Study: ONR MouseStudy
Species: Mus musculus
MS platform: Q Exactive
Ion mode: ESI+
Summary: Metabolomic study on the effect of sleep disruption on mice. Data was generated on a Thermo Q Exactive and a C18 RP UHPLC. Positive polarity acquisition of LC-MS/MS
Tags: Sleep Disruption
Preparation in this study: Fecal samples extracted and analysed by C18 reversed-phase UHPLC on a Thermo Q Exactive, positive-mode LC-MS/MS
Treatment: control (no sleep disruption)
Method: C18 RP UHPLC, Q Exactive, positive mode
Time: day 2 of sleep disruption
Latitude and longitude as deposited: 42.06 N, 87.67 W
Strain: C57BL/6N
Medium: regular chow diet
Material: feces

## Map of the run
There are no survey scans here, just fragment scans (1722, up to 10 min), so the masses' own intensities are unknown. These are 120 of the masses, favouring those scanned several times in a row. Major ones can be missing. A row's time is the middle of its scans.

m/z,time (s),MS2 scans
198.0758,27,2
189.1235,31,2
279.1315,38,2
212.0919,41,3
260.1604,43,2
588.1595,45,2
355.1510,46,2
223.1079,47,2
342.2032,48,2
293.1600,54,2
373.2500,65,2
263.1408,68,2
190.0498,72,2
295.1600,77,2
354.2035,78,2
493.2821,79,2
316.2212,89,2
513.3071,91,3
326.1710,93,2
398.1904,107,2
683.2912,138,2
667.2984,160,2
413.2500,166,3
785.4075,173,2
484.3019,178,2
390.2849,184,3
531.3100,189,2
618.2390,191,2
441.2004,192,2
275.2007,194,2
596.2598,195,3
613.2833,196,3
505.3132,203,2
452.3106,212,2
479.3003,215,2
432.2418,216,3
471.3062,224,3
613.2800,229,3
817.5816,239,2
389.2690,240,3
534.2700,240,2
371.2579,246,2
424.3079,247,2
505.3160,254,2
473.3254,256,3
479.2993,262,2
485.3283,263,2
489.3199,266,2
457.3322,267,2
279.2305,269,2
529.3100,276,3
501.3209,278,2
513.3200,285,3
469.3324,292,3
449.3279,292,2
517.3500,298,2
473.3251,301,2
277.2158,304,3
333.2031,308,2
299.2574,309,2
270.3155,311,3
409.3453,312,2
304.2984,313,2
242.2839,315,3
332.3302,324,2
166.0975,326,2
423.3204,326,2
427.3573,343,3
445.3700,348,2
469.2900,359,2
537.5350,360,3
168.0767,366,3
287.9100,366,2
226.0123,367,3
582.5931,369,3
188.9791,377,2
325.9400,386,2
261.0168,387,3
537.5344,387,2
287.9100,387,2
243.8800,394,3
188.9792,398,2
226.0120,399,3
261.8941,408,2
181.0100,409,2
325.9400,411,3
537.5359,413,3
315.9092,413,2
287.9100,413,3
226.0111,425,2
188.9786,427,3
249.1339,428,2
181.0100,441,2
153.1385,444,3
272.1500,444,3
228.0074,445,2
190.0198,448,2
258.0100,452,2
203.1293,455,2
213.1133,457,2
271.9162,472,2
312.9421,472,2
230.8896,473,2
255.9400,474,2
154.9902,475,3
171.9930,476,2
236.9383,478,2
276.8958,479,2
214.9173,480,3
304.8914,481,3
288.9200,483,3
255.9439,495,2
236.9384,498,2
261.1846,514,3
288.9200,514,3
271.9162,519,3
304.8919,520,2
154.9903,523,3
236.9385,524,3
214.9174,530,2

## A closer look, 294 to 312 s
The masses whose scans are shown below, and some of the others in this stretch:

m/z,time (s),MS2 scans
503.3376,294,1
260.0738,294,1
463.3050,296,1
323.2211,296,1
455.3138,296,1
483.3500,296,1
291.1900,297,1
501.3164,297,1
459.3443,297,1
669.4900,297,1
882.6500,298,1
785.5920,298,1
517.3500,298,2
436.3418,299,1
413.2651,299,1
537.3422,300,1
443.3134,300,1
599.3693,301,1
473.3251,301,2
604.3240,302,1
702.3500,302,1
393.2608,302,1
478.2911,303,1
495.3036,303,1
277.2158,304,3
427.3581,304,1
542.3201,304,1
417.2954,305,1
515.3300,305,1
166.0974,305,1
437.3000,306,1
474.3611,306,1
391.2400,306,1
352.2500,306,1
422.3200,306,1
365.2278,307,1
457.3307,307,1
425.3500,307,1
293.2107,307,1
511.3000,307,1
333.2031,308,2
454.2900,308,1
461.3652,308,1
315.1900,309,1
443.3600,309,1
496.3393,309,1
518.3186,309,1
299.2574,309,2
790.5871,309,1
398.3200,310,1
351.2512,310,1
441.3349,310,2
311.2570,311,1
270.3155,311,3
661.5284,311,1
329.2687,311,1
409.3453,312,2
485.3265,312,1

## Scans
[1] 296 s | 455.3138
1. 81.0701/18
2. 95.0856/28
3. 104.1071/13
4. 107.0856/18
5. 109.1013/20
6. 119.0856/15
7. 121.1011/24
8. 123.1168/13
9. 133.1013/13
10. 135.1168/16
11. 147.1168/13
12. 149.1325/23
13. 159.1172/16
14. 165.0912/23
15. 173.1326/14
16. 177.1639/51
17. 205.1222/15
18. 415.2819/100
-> Ion formula probably C29H43O4+. Confidence 0.72.
Annotated peaks:
- 81.0701 = C6H9+
- 95.0856 = C7H11+
- 107.0856 = C8H11+
- 109.1013 = C8H13+
- 119.0856 = C9H11+
- 121.1011 = C9H13+
- 123.1168 = C9H15+
- 133.1013 = C10H13+
- 135.1168 = C10H15+
- 147.1168 = C11H15+
- 149.1325 = C11H17+
- 159.1172 = C12H15+
- 165.0912 = C10H13O2+
- 173.1326 = C13H17+
- 177.1639 = C13H21+
- 205.1222 = C13H17O2+
- 415.2819 = C26H39O4+ loss of C3H4

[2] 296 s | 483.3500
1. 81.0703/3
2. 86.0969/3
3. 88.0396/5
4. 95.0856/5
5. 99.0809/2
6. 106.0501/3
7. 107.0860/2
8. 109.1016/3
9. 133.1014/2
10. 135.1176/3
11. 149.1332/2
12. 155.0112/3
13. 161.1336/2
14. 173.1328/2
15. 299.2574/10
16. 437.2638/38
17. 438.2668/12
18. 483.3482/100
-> By mass alone: 173.1328 C13H17+, 161.1336 C12H17+, 149.1332 C11H17+, 135.1176 C10H15+, 133.1014 C10H13+, 109.1016 C8H13+, 107.0860 C8H11+, 106.0501 C3H8NO3+, 95.0856 C7H11+, 88.0396 C3H6NO2+, 86.0969 C5H12N+, 81.0703 C6H9+.

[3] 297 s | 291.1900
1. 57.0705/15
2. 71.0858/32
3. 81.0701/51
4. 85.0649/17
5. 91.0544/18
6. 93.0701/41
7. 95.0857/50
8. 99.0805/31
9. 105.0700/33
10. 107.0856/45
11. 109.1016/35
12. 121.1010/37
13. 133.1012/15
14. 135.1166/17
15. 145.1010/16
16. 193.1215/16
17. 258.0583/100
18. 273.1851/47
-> By mass alone: 145.1010 C11H13+, 135.1166 C10H15+, 133.1012 C10H13+, 121.1010 C9H13+, 109.1016 C8H13+, 107.0856 C8H11+, 105.0700 C8H9+, 95.0857 C7H11+, 93.0701 C7H9+, 91.0544 C7H7+, 81.0701 C6H9+, 71.0858 C5H11+, 57.0705 C4H9+. Possible markers: 91.0544 (benzyl or tropylium).

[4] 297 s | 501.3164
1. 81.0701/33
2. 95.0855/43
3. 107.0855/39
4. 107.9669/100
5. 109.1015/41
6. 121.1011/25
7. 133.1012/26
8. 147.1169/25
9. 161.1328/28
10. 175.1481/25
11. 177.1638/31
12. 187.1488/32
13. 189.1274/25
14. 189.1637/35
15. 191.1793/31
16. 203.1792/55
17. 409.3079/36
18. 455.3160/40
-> Ion formula probably C30H45O6+. Confidence 0.53.
Annotated peaks:
- 81.0701 = C6H9+
- 95.0855 = C7H11+
- 107.0855 = C8H11+
- 109.1015 = C8H13+
- 121.1011 = C9H13+
- 133.1012 = C10H13+
- 147.1169 = C11H15+
- 161.1328 = C12H17+
- 175.1481 = C13H19+
- 177.1638 = C13H21+
- 187.1488 = C14H19+
- 189.1274 = C13H17O+
- 189.1637 = C14H21+
- 191.1793 = C14H23+
- 203.1792 = C15H23+
- 409.3079 = C28H41O2+ loss of C2H4O4
- 455.3160 = C29H43O4+ loss of CH2O2

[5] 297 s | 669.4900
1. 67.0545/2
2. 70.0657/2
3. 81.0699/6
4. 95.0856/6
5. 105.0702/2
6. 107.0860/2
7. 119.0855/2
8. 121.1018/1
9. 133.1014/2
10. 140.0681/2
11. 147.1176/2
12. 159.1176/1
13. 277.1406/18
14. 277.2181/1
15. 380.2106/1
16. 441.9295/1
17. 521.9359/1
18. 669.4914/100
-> By mass alone: 159.1176 C12H15+, 147.1176 C11H15+, 133.1014 C10H13+, 121.1018 C9H13+, 119.0855 C9H11+, 107.0860 C8H11+, 105.0702 C8H9+, 95.0856 C7H11+, 81.0699 C6H9+, 70.0657 C4H8N+, 67.0545 C5H7+.

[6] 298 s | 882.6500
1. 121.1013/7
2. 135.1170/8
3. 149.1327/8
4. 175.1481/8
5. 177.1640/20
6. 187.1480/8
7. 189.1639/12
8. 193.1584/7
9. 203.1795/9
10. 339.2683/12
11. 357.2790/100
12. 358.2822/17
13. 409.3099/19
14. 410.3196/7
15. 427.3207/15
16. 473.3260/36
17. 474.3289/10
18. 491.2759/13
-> Ion formula probably C53H88NO9+. Confidence 0.54.
Annotated peaks:
- 121.1013 = C9H13+
- 135.1170 = C10H15+
- 149.1327 = C11H17+
- 175.1481 = C13H19+
- 177.1640 = C13H21+
- 187.1480 = C14H19+
- 189.1639 = C14H21+
- 193.1584 = C13H21O+
- 203.1795 = C15H23+
- 339.2683 = C24H35O+
- 357.2790 = C24H37O2+
- 409.3099 = C28H41O2+
- 427.3207 = C28H43O3+
- 473.3260 = C29H45O5+

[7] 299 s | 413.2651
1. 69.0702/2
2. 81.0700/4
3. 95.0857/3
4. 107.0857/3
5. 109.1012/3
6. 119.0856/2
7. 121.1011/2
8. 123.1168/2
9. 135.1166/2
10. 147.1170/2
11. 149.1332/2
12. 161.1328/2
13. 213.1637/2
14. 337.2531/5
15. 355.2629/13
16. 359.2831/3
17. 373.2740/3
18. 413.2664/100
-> C24H38NaO4+; most likely C24H38O4 as [M+Na]+. No structure assigned. Confidence 0.97. Class: Steroids and steroid derivatives.
Annotated peaks:
- 69.0702 = C5H9+
- 81.0700 = C6H9+
- 95.0857 = C7H11+
- 107.0857 = C8H11+
- 109.1012 = C8H13+
- 119.0856 = C9H11+
- 121.1011 = C9H13+
- 123.1168 = C9H15+
- 135.1166 = C10H15+
- 147.1170 = C11H15+
- 149.1332 = C11H17+
- 161.1328 = C12H17+
- 213.1637 = C16H21+
- 337.2531 = C24H33O+
- 413.2664 = C24H38NaO4+ precursor
Structure candidates for C24H38O4 [M+Na]+, most likely first:
- Apocholic acid, CC(CCC(=O)O)C1CCC2=C3CCC4CC(O)CCC4(C)C3CC(O)C21C, p=0.21
- 3a,7k-chenodeoxy-cholic-acid, CC(CCC(=O)O)C1CCC2C3C(=O)CC4CC(O)CCC4(C)C3CCC12C, p=0.19
- 6beta-Hydroxy-3-oxo-5beta-cholan-24-oic Acid, CC(CCC(=O)O)C1CCC2C3CC(O)C4CC(=O)CCC4(C)C3CCC12C, p=0.06
- 3beta-Hydroxy-11-oxo-5beta-cholan-24-oic Acid, CC(CCC(=O)O)C1CCC2C3CCC4CC(O)CCC4(C)C3C(=O)CC12C, p=0.06
- something else, p=0.48

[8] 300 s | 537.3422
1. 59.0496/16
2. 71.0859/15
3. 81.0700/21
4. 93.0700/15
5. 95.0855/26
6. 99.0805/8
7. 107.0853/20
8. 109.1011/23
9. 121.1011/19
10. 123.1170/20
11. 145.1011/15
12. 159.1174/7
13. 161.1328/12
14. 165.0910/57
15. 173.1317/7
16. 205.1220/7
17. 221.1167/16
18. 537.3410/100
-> By mass alone: 161.1328 C12H17+, 159.1174 C12H15+, 145.1011 C11H13+, 123.1170 C9H15+, 121.1011 C9H13+, 109.1011 C8H13+, 107.0853 C8H11+, 95.0855 C7H11+, 93.0700 C7H9+, 81.0700 C6H9+, 71.0859 C5H11+, 59.0496 C3H7O+. Formula candidates: C30H49O8+, score 0.42.

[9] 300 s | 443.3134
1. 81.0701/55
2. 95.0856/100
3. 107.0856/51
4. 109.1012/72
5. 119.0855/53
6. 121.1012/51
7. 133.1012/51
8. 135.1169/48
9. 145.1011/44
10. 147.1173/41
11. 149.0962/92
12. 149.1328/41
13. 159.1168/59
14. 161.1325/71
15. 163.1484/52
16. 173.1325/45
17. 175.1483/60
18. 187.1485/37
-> C28H43O4+; most likely C28H42O4 as [M+H]+. No structure assigned. Confidence 0.88.
Annotated peaks:
- 81.0701 = C6H9+
- 95.0856 = C7H11+
- 107.0856 = C8H11+
- 109.1012 = C8H13+
- 119.0855 = C9H11+
- 121.1012 = C9H13+
- 133.1012 = C10H13+
- 135.1169 = C10H15+
- 145.1011 = C11H13+
- 147.1173 = C11H15+
- 149.0962 = C10H13O+
- 149.1328 = C11H17+
- 159.1168 = C12H15+
- 161.1325 = C12H17+
- 163.1484 = C12H19+
- 173.1325 = C13H17+
- 175.1483 = C13H19+
- 187.1485 = C14H19+

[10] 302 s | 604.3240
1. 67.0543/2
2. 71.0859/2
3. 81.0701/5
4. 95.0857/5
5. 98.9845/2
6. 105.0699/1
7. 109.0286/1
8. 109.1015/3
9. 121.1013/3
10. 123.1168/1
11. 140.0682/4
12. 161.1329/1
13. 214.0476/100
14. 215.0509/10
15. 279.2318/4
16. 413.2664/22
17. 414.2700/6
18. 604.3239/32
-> Ion formula probably C34H47NNaO7+. Confidence 0.64.
Annotated peaks:
- 81.0701 = C6H9+
- 95.0857 = C7H11+
- 214.0476 = C10H9NNaO3+
- 604.3239 = C34H47NNaO7+ precursor
Structure candidates for C34H47NO7 [M+Na]+, most likely first:
- CC(CCC(=O)O)C1CCC2C3C(O)CC4CC(OC(=O)CC5C(=O)Nc6ccccc65)CCC4(C)C3CC(O)C12C (in silico), p=0.23
- something else, p=0.77

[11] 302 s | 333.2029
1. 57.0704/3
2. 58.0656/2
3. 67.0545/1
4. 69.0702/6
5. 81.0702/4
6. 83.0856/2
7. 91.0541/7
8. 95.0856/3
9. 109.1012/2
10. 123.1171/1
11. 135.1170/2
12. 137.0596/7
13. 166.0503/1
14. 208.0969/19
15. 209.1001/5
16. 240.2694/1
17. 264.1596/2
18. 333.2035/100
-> Ion formula probably C18H30NaO4+. Confidence 0.59.
Annotated peaks:
- 57.0704 = C4H9+
- 67.0545 = C5H7+
- 69.0702 = C5H9+
- 81.0702 = C6H9+
- 83.0856 = C6H11+
- 91.0541 = C7H7+
- 95.0856 = C7H11+
- 109.1012 = C8H13+
- 123.1171 = C9H15+
- 135.1170 = C10H15+
- 137.0596 = C8H9O2+
- 333.2035 = C18H30NaO4+ precursor

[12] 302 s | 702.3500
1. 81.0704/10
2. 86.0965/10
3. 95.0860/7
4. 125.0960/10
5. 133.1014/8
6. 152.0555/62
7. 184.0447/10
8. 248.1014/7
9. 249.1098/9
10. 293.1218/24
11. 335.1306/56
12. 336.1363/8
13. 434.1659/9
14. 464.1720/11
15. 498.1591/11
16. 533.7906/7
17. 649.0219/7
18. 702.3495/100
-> By mass alone: 133.1014 C10H13+, 95.0860 C7H11+, 86.0965 C5H12N+, 81.0704 C6H9+. Possible markers: 86.0965 (leucine or isoleucine immonium).

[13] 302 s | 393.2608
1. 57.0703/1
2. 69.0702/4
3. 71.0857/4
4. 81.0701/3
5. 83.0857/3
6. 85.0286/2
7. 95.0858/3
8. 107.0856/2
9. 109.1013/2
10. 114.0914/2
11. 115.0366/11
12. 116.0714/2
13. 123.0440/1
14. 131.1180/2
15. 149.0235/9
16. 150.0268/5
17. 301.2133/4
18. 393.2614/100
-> By mass alone: 116.0714 C5H10NO2+, 109.1013 C8H13+, 107.0856 C8H11+, 95.0858 C7H11+, 85.0286 C4H5O2+, 83.0857 C6H11+, 81.0701 C6H9+, 71.0857 C5H11+, 69.0702 C5H9+, 57.0703 C4H9+.

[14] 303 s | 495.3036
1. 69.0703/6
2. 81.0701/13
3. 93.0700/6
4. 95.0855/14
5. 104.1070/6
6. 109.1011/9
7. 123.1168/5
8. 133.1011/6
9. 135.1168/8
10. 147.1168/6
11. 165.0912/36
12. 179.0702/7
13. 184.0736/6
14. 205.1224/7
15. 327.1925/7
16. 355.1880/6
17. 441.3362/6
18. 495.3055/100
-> By mass alone: 147.1168 C11H15+, 135.1168 C10H15+, 133.1011 C10H13+, 123.1168 C9H15+, 109.1011 C8H13+, 104.1070 C5H14NO+, 95.0855 C7H11+, 93.0700 C7H9+, 81.0701 C6H9+, 69.0703 C5H9+. Possible markers: 104.1070 (choline). Formula candidates: C26H43N2O7+, score 0.09.

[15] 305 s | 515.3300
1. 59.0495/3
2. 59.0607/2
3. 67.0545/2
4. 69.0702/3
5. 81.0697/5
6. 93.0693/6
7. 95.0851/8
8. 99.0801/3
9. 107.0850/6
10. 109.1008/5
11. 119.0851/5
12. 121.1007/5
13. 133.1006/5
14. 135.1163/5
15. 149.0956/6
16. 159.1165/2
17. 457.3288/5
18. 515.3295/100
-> By mass alone: 159.1165 C12H15+, 119.0851 C9H11+, 109.1008 C8H13+, 95.0851 C7H11+, 81.0697 C6H9+, 69.0702 C5H9+, 67.0545 C5H7+, 59.0607 C2H7N2+, 59.0495 C3H7O+. Formula candidates: C26H47N2O8+, score 0.08.

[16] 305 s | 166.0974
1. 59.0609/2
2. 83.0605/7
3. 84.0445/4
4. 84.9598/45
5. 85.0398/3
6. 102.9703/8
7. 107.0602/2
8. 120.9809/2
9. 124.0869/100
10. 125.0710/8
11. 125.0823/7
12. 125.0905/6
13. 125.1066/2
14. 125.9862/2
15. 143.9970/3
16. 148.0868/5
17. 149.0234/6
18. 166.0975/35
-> C8H12N3O+; most likely C8H11N3O as [M+H]+. No structure assigned. Confidence 0.87.
Annotated peaks:
- 83.0605 = C4H7N2+ loss of C4H5NO
- 124.0869 = C6H10N3+ loss of C2H2O
- 125.0710 = C6H9N2O+ loss of C2H3N
- 148.0868 = C8H10N3+ loss of H2O
- 166.0975 = C8H12N3O+ precursor
Structure candidates for C8H11N3O [M+H]+, most likely first:
- N-(2,4-diaminophenyl)acetamide, CC(=O)Nc1ccc(N)cc1N, p=0.08
- CC(=O)Nc1cnc(C)nc1C (in silico), p=0.05
- N-(2,5-dimethylpyrimidin-4-yl)acetamide, CC(=O)Nc1nc(C)ncc1C (in silico), p=0.03
- something else, p=0.84

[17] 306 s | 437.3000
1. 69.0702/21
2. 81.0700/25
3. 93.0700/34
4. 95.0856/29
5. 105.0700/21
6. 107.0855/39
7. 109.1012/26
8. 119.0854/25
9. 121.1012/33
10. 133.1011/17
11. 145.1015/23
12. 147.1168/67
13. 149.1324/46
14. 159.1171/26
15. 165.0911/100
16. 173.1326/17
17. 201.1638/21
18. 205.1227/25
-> By mass alone: 173.1326 C13H17+, 159.1171 C12H15+, 149.1324 C11H17+, 147.1168 C11H15+, 145.1015 C11H13+, 133.1011 C10H13+, 121.1012 C9H13+, 119.0854 C9H11+, 109.1012 C8H13+, 107.0855 C8H11+, 105.0700 C8H9+, 95.0856 C7H11+, 93.0700 C7H9+, 81.0700 C6H9+, 69.0702 C5H9+. Formula candidates: C24H41N2O5+, score 0.42.

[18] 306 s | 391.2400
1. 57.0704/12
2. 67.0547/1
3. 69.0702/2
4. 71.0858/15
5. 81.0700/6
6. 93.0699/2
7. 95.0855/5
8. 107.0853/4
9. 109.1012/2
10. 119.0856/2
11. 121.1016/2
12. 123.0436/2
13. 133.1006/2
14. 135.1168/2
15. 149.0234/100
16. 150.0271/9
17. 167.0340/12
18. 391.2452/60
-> By mass alone: 81.0700 C6H9+, 71.0858 C5H11+, 57.0704 C4H9+.

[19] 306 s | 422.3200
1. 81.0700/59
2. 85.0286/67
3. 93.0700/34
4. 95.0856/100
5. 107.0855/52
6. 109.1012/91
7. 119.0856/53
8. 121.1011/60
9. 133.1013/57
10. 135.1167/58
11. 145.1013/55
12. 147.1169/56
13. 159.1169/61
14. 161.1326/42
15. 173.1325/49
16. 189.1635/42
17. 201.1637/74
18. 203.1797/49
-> By mass alone: 173.1325 C13H17+, 161.1326 C12H17+, 159.1169 C12H15+, 147.1169 C11H15+, 145.1013 C11H13+, 135.1167 C10H15+, 133.1013 C10H13+, 121.1011 C9H13+, 119.0856 C9H11+, 109.1012 C8H13+, 107.0855 C8H11+, 95.0856 C7H11+, 93.0700 C7H9+, 85.0286 C4H5O2+, 81.0700 C6H9+.

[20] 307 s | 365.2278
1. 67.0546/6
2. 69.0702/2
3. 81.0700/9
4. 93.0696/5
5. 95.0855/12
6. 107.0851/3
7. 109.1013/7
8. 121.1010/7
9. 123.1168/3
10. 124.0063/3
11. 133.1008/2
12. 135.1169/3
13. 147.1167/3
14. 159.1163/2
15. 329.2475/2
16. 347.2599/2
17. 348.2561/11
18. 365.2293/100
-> Ion formula probably C19H34NaO5+. This ion alone may not settle the call. Confidence 0.54.
Annotated peaks:
- 67.0546 = C5H7+
- 69.0702 = C5H9+
- 81.0700 = C6H9+
- 93.0696 = C7H9+
- 95.0855 = C7H11+
- 107.0851 = C8H11+
- 109.1013 = C8H13+
- 121.1010 = C9H13+
- 123.1168 = C9H15+
- 133.1008 = C10H13+
- 135.1169 = C10H15+
- 147.1167 = C11H15+
- 159.1163 = C12H15+
- 365.2293 = C19H34NaO5+ precursor

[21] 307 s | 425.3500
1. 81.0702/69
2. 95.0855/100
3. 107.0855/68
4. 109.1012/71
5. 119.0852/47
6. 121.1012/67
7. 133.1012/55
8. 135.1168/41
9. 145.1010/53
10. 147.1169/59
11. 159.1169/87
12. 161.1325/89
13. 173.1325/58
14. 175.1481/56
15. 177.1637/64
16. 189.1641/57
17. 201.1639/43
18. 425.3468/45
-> By mass alone: 173.1325 C13H17+, 161.1325 C12H17+, 159.1169 C12H15+, 147.1169 C11H15+, 145.1010 C11H13+, 135.1168 C10H15+, 133.1012 C10H13+, 121.1012 C9H13+, 119.0852 C9H11+, 109.1012 C8H13+, 107.0855 C8H11+, 95.0855 C7H11+, 81.0702 C6H9+. Formula candidates: C28H45N2O+, score 0.15.

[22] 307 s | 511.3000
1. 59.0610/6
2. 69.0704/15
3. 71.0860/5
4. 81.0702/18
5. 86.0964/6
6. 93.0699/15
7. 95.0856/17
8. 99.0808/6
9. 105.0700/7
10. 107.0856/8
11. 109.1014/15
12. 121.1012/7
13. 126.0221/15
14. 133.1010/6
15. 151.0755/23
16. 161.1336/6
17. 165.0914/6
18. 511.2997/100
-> By mass alone: 161.1336 C12H17+, 133.1010 C10H13+, 121.1012 C9H13+, 109.1014 C8H13+, 107.0856 C8H11+, 105.0700 C8H9+, 95.0856 C7H11+, 93.0699 C7H9+, 86.0964 C5H12N+, 81.0702 C6H9+, 71.0860 C5H11+, 69.0704 C5H9+, 59.0610 C2H7N2+. Possible markers: 86.0964 (leucine or isoleucine immonium). Formula candidates: C26H43N2O8+, score 0.48.

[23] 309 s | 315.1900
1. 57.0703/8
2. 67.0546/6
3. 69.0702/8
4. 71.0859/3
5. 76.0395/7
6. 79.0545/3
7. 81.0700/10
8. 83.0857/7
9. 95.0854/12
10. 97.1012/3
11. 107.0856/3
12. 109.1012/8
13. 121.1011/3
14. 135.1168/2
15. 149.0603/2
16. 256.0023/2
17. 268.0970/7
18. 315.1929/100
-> Ion formula probably C18H28NaO3+. This ion alone may not settle the call. Confidence 0.56.
Annotated peaks:
- 57.0703 = C4H9+
- 67.0546 = C5H7+
- 69.0702 = C5H9+
- 71.0859 = C5H11+
- 79.0545 = C6H7+
- 81.0700 = C6H9+
- 83.0857 = C6H11+
- 95.0854 = C7H11+
- 97.1012 = C7H13+
- 107.0856 = C8H11+
- 109.1012 = C8H13+
- 121.1011 = C9H13+
- 135.1168 = C10H15+
- 149.0603 = C9H9O2+
- 315.1929 = C18H28NaO3+ precursor

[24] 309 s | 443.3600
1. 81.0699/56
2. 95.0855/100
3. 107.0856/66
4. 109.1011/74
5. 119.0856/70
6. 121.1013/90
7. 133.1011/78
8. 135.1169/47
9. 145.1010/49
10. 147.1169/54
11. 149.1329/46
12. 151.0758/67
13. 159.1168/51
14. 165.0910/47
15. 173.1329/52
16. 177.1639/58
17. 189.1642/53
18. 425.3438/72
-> By mass alone: 173.1329 C13H17+, 159.1168 C12H15+, 149.1329 C11H17+, 147.1169 C11H15+, 145.1010 C11H13+, 135.1169 C10H15+, 133.1011 C10H13+, 121.1013 C9H13+, 119.0856 C9H11+, 109.1011 C8H13+, 107.0856 C8H11+, 95.0855 C7H11+, 81.0699 C6H9+. Formula candidates: C28H47N2O2+, score 0.13; C23H47N4O4+, score 0.12.

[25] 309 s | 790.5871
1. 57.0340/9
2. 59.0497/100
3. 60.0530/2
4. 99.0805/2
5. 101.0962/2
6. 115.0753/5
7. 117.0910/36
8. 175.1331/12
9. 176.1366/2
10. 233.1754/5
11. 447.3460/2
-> [M+NH4]+ of C39H80O14, probably CC(O)COC(C)COC(C)COC(C)COC(C)COC(C)COC(C)COC(C)COC(C)COC(C)COC(C)COC(C)COC(C)CO. Confidence 0.77. Class: Organooxygen compounds.
Annotated peaks:
- 57.0340 = C3H5O+
- 59.0497 = C3H7O+
- 115.0753 = C6H11O2+
- 117.0910 = C6H13O2+
- 175.1331 = C9H19O3+
- 233.1754 = C12H25O4+
Structure candidates for C39H80O14 [M+NH4]+, most likely first:
- CC(O)COC(C)COC(C)COC(C)COC(C)COC(C)COC(C)COC(C)COC(C)COC(C)COC(C)COC(C)COC(C)CO, p=0.77
- something else, p=0.23

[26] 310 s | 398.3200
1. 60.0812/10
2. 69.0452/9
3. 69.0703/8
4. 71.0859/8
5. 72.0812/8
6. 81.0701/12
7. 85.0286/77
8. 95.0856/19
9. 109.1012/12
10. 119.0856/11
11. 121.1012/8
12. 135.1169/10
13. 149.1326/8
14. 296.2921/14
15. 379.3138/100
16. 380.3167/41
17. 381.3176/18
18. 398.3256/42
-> By mass alone: 149.1326 C11H17+, 135.1169 C10H15+, 121.1012 C9H13+, 119.0856 C9H11+, 109.1012 C8H13+, 95.0856 C7H11+, 85.0286 C4H5O2+, 81.0701 C6H9+, 72.0812 C4H10N+, 71.0859 C5H11+, 69.0703 C5H9+, 69.0452 C3H5N2+, 60.0812 C3H10N+. Possible markers: 85.0286 (the acylcarnitine marker).

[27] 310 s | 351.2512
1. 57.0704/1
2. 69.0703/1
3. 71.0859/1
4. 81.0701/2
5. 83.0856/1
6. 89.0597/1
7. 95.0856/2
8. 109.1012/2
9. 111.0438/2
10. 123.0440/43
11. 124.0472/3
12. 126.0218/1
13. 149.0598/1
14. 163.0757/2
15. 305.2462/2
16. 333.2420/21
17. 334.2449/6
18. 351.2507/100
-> Ion formula probably C21H35O4+. This scan alone may not settle the call. Confidence 0.87.
Annotated peaks:
- 95.0856 = C7H11+
- 109.1012 = C8H13+
- 111.0438 = C6H7O2+
- 123.0440 = C7H7O2+
- 163.0757 = C10H11O2+
- 305.2462 = C20H33O2+ loss of CH2O2
- 333.2420 = C21H33O3+ loss of H2O
- 351.2507 = C21H35O4+ precursor

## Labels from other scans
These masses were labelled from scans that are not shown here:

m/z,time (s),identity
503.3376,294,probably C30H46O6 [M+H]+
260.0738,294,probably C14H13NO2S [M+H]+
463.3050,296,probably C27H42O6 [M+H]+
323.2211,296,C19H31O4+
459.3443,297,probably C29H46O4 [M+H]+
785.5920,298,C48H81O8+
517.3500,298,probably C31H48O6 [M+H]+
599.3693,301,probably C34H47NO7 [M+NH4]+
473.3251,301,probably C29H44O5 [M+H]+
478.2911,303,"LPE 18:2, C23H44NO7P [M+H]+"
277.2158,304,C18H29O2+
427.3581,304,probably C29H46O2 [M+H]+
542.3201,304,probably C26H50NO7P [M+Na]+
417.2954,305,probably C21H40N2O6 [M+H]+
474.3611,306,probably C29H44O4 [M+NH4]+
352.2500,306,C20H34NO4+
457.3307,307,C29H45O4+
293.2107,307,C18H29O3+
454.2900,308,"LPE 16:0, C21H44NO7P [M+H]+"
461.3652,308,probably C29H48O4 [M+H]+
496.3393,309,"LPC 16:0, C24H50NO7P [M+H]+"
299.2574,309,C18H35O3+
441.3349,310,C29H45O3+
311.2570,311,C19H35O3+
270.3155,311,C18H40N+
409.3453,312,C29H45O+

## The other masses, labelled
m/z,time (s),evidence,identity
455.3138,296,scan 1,tentatively C29H43O4+
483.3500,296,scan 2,no label
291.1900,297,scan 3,no label
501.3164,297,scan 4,tentatively C30H45O6+
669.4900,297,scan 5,no label
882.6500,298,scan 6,tentatively C53H88NO9+
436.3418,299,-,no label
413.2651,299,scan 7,probably C24H38O4 [M+Na]+
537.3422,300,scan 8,no label
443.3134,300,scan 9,probably C28H42O4 [M+H]+
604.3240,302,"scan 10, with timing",probably [M+Na]+ of the molecule that gives 599.3693 (C34H47NO7)
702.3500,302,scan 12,no label
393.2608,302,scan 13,no label
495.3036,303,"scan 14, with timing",probably [M+Na]+ of the molecule that gives 473.3251 (C29H44O5)
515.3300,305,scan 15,no label
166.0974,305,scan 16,probably C8H11N3O [M+H]+
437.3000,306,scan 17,no label
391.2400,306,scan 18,no label
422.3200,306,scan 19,no label
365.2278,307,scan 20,tentatively C19H34NaO5+
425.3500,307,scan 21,no label
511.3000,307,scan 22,no label
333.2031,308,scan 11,tentatively C18H30NaO4+
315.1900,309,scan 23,tentatively C18H28NaO3+
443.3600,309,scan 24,no label
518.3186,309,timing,probably [M+Na]+ of the molecule that gives 496.3393 (LPC 16:0)
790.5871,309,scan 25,"likely CC(O)COC(C)COC(C)COC(C)COC(C)COC(C)COC(C)COC(C)COC(C)COC(C)COC(C)COC(C)COC(C)CO, C39H80O14 [M+NH4]+, usually a lab contaminant"
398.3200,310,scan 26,no label
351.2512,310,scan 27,tentatively C21H35O4+
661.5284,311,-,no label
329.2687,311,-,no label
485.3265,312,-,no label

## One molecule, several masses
- At 301 s, 2 masses probably come from one molecule, C34H47NO7: 599.3693 [M+NH4]+ and 604.3240 [M+Na]+.
- At 301 s, 2 masses probably come from one molecule, C29H44O5: 473.3251 [M+H]+ and 495.3036 [M+Na]+.
- At 309 s, 2 masses probably come from one molecule, LPC 16:0 (C24H50NO7P): 496.3393 [M+H]+ and 518.3186 [M+Na]+.